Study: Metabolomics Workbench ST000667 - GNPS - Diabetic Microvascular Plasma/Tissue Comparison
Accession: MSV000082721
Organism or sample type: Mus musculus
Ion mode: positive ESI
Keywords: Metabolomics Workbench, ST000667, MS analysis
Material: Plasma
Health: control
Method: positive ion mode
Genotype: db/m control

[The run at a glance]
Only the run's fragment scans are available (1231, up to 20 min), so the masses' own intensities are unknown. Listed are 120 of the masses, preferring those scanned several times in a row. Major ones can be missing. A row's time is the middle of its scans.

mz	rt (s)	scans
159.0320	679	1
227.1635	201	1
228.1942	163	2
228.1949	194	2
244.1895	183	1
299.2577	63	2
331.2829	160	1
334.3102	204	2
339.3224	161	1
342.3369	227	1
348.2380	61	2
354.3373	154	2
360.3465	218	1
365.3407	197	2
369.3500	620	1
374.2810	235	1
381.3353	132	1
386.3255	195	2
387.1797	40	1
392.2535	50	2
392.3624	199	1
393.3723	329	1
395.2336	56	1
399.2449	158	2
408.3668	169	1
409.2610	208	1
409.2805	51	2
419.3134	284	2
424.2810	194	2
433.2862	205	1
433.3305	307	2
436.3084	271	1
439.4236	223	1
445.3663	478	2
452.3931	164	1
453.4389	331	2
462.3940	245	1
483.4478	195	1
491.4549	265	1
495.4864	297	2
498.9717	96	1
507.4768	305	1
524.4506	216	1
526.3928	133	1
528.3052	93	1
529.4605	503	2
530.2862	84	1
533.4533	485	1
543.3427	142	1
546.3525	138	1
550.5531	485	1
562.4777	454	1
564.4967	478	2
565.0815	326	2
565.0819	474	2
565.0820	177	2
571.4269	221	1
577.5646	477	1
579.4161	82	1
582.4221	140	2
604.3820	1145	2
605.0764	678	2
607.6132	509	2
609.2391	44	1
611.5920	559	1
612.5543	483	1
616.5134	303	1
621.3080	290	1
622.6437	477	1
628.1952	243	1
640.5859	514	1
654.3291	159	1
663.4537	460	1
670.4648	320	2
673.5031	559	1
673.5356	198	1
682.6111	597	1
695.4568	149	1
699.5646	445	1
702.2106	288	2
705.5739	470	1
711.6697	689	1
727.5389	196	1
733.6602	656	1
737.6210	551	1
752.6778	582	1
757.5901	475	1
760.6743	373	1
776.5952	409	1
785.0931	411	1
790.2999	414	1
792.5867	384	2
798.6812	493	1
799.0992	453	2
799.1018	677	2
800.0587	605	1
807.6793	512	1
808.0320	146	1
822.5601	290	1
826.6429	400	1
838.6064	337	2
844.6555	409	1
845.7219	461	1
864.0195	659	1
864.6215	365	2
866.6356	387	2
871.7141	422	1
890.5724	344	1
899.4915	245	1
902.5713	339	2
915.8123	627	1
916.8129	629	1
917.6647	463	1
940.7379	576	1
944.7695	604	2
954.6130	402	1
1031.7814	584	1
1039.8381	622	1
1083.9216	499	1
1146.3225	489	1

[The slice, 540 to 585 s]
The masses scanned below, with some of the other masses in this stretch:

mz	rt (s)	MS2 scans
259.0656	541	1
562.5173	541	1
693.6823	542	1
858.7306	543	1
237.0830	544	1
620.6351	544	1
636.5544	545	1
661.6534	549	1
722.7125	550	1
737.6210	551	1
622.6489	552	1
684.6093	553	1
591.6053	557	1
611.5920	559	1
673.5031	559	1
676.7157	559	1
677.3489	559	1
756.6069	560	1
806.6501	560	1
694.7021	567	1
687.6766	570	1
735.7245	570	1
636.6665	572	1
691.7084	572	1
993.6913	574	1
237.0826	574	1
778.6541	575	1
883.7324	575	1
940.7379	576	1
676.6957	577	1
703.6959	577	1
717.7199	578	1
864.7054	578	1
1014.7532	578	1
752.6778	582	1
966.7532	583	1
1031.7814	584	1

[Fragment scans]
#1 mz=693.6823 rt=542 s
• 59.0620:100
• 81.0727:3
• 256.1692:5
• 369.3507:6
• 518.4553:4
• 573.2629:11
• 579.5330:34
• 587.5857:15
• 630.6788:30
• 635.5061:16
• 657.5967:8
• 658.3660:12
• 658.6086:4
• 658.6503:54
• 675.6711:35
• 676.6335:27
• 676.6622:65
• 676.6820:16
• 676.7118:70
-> Mass differences fit H2O to 675.6711, H2O + NH3 to 658.6503. No formula scored well. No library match.

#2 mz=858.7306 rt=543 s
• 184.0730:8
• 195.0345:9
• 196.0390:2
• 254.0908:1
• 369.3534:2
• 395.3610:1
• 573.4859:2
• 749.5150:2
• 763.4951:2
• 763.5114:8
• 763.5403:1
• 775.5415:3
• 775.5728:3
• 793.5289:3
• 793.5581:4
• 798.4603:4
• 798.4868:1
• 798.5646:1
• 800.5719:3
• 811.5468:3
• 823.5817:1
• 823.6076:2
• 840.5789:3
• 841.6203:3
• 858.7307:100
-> Level 3: PC O-42:1 | C50H100NO7P | [M+H]+.
Peak assignments: 184.0730 = C5H15NO4P+; 369.3534 = C27H45+; 858.7307 = C50H101NO7P+ (precursor)

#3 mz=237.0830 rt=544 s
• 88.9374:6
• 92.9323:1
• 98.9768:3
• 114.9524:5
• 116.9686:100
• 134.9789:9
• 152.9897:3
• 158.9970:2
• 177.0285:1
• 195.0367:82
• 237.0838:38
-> Reads as inorganic or metal-containing ion. Confidence 0.93.

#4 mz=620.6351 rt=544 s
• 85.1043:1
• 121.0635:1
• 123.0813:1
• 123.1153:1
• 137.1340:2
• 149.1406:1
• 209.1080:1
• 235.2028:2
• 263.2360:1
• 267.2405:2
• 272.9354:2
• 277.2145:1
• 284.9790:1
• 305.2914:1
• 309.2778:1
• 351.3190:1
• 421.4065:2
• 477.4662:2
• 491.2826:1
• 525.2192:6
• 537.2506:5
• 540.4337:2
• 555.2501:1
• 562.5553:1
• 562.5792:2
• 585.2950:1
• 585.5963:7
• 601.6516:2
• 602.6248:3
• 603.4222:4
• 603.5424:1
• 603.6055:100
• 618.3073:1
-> Ion formula probably C41H82NO2+. Confidence 0.80.
Peak assignments: 585.5963 = C41H77O+ loss of H2O + NH3; 603.6055 = C41H79O2+ loss of NH3

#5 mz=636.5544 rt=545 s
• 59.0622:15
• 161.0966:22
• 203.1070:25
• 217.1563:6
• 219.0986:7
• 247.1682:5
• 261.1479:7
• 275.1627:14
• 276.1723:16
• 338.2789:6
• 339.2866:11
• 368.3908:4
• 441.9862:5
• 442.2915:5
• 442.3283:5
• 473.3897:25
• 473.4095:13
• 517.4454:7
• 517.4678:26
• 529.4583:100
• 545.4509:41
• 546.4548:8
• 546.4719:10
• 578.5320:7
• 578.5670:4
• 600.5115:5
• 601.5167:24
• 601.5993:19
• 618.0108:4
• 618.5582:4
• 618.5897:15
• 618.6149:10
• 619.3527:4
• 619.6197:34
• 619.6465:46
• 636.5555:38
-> Ion formula probably C39H74NO5+.

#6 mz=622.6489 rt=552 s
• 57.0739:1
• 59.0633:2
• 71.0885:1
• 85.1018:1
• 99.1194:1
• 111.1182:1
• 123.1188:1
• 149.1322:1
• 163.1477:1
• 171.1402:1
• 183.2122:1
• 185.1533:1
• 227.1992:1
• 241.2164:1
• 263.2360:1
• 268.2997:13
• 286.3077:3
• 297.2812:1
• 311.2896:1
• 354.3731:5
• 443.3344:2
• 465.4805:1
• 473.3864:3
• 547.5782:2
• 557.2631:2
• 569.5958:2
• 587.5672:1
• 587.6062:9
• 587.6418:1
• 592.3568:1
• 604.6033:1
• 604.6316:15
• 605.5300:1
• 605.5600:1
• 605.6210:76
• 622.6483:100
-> The ion is C41H84NO2+. Confidence 0.96.
Peak assignments: 268.2997 = C18H38N+; 354.3731 = C23H48NO+; 605.6210 = C41H81O2+ loss of NH3; 622.6483 = C41H84NO2+ (precursor)

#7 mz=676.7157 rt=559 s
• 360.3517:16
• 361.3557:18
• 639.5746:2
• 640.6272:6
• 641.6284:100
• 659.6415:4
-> Reads as inorganic or metal-containing ion. Confidence 0.80.

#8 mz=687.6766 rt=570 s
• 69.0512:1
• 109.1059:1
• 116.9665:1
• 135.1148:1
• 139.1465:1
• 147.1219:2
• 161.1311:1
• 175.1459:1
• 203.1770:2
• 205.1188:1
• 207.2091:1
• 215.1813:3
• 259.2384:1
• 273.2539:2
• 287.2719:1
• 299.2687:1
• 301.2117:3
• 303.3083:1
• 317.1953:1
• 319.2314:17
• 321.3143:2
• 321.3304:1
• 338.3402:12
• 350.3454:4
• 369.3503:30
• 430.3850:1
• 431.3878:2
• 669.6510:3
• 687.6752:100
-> Formula candidates: C45H87N2O2+ 0.51. Assuming C45H87N2O2+: assigned ions: 431.3878 C29H51O2+, 338.3402 C22H44NO+, 321.3143 C22H41O+, 287.2719 C21H35+, 273.2539 C15H33N2O2+, 203.1770 C10H23N2O2+. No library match.

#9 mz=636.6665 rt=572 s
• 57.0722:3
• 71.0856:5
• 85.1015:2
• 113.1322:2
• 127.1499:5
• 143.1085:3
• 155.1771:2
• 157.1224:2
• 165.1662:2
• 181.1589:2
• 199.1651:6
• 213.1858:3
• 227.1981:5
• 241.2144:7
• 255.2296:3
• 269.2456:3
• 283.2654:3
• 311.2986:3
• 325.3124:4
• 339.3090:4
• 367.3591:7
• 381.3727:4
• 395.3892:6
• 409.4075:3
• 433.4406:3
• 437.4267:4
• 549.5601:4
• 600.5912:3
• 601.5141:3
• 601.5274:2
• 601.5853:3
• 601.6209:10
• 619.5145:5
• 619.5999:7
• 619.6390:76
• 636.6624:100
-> Ion formula probably C42H86NO2+. Confidence 0.80.
Peak assignments: 71.0856 = C5H11+; 213.1858 = C13H25O2+; 325.3124 = C21H41O2+; 367.3591 = C24H47O2+; 381.3727 = C25H49O2+; 395.3892 = C26H51O2+; 409.4075 = C27H53O2+; 549.5601 = C37H73O2+ loss of C5H13N; 619.6390 = C42H83O2+ loss of NH3; 636.6624 = C42H86NO2+ (precursor)
Ranked candidates for C42H82O2 [M+NH4]+: 1-cyclohexyloxyhexatriacontan-11-one, CCCCCCCCCCCCCCCCCCCCCCCCCC(=O)CCCCCCCCCCOC1CCCCC1: 10%; none of these: 90%

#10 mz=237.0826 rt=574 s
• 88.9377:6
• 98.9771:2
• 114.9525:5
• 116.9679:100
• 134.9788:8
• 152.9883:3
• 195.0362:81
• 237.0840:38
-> Reads as inorganic or metal-containing ion. Confidence 0.93.

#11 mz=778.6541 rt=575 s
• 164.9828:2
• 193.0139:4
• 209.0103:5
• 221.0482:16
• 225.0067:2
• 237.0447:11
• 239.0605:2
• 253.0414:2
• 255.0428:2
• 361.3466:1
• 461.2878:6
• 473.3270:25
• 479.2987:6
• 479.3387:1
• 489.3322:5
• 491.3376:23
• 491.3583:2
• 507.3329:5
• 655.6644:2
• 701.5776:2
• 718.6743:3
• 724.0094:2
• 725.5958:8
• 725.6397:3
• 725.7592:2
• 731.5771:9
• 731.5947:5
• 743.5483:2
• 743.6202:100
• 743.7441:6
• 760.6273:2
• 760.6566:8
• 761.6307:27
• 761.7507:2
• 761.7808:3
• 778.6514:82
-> Ion formula probably C47H88NO7+.
Peak assignments: 193.0139 = C9H5O5+; 743.6202 = C47H83O6+ loss of H2O + NH3; 761.6307 = C47H85O7+ loss of NH3; 778.6514 = C47H88NO7+ (precursor)

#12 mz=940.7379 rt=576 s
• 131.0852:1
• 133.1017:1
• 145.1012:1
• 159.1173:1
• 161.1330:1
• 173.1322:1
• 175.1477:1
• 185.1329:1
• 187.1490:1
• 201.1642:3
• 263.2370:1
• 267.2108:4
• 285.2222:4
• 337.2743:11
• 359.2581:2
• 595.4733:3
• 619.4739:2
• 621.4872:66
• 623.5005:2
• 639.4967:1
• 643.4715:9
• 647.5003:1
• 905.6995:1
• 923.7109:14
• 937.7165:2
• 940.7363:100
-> [M+NH4]+ of TG 58:12, C61H94O6 (rule-based lipid annotation).
Peak assignments: 201.1642 = C15H21+; 267.2108 = C20H27+; 285.2222 = C20H29O+; 337.2743 = C21H37O3+; 621.4872 = C41H65O4+; 643.4715 = C43H63O4+; 923.7109 = C61H95O6+ loss of NH3; 940.7363 = C61H98NO6+ (precursor)

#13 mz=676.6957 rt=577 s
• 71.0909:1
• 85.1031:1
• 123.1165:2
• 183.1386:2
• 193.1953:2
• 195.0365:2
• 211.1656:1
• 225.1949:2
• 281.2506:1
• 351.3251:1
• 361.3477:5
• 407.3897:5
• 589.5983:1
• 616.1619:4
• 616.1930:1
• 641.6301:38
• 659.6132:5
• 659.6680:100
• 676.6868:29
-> Ion formula probably C45H90NO2+. Confidence 0.77.
Peak assignments: 361.3477 = C25H45O+; 407.3897 = C27H51O2+; 659.6680 = C45H87O2+ loss of NH3

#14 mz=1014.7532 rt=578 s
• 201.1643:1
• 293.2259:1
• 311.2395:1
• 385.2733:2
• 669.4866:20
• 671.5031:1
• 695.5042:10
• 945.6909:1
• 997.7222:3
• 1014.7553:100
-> Ion formula probably C67H100NO6+.
Peak assignments: 311.2395 = C22H31O+; 385.2733 = C25H37O3+; 669.4866 = C45H65O4+; 695.5042 = C47H67O4+; 1014.7553 = C67H100NO6+ (precursor)

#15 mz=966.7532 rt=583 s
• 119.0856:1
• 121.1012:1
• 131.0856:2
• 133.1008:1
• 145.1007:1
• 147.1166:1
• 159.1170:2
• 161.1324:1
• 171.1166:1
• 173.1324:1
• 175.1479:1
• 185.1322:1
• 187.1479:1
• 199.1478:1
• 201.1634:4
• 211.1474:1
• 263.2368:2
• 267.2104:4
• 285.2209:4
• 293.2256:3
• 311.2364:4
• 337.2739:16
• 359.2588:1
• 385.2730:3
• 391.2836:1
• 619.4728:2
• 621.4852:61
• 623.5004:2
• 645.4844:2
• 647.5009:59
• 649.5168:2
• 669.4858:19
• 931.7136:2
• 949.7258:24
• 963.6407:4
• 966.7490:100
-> [M+NH4]+ of TG 60:13, C63H96O6 (rule-based lipid annotation).
Peak assignments: 201.1634 = C15H21+; 267.2104 = C20H27+; 285.2209 = C20H29O+; 293.2256 = C22H29+; 311.2364 = C22H31O+; 337.2739 = C21H37O3+; 385.2730 = C25H37O3+; 621.4852 = C41H65O4+; 647.5009 = C43H67O4+; 669.4858 = C45H65O4+; 949.7258 = C63H97O6+ loss of NH3; 966.7490 = C63H100NO6+ (precursor)

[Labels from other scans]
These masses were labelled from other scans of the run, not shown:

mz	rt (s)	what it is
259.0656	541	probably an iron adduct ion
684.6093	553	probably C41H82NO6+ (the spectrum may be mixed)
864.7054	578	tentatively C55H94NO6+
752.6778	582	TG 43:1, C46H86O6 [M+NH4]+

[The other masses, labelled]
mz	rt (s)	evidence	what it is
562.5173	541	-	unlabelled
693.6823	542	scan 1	unlabelled
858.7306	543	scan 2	PC O-42:1, C50H100NO7P [M+H]+
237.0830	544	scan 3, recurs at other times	probably an inorganic or metal-containing ion (perhaps background, or a peak's tail)
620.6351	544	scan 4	tentatively C41H82NO2+
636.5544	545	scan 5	tentatively C39H74NO5+
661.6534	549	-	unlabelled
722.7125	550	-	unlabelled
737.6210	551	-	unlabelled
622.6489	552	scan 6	C41H84NO2+
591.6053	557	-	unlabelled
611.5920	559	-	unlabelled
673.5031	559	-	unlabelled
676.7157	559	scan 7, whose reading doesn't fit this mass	unlabelled
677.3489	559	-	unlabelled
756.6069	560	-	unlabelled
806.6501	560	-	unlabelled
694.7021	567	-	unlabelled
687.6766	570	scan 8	unlabelled
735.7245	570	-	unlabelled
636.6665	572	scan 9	tentatively C42H86NO2+
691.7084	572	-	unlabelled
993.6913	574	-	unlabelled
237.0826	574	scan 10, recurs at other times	probably an inorganic or metal-containing ion (perhaps background, or a peak's tail)
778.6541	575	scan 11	tentatively C47H88NO7+
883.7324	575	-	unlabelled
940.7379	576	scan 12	TG 58:12, C61H94O6 [M+NH4]+
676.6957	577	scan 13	tentatively C45H90NO2+
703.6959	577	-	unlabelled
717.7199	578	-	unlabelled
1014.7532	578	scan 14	tentatively C67H100NO6+
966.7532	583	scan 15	TG 60:13, C63H96O6 [M+NH4]+
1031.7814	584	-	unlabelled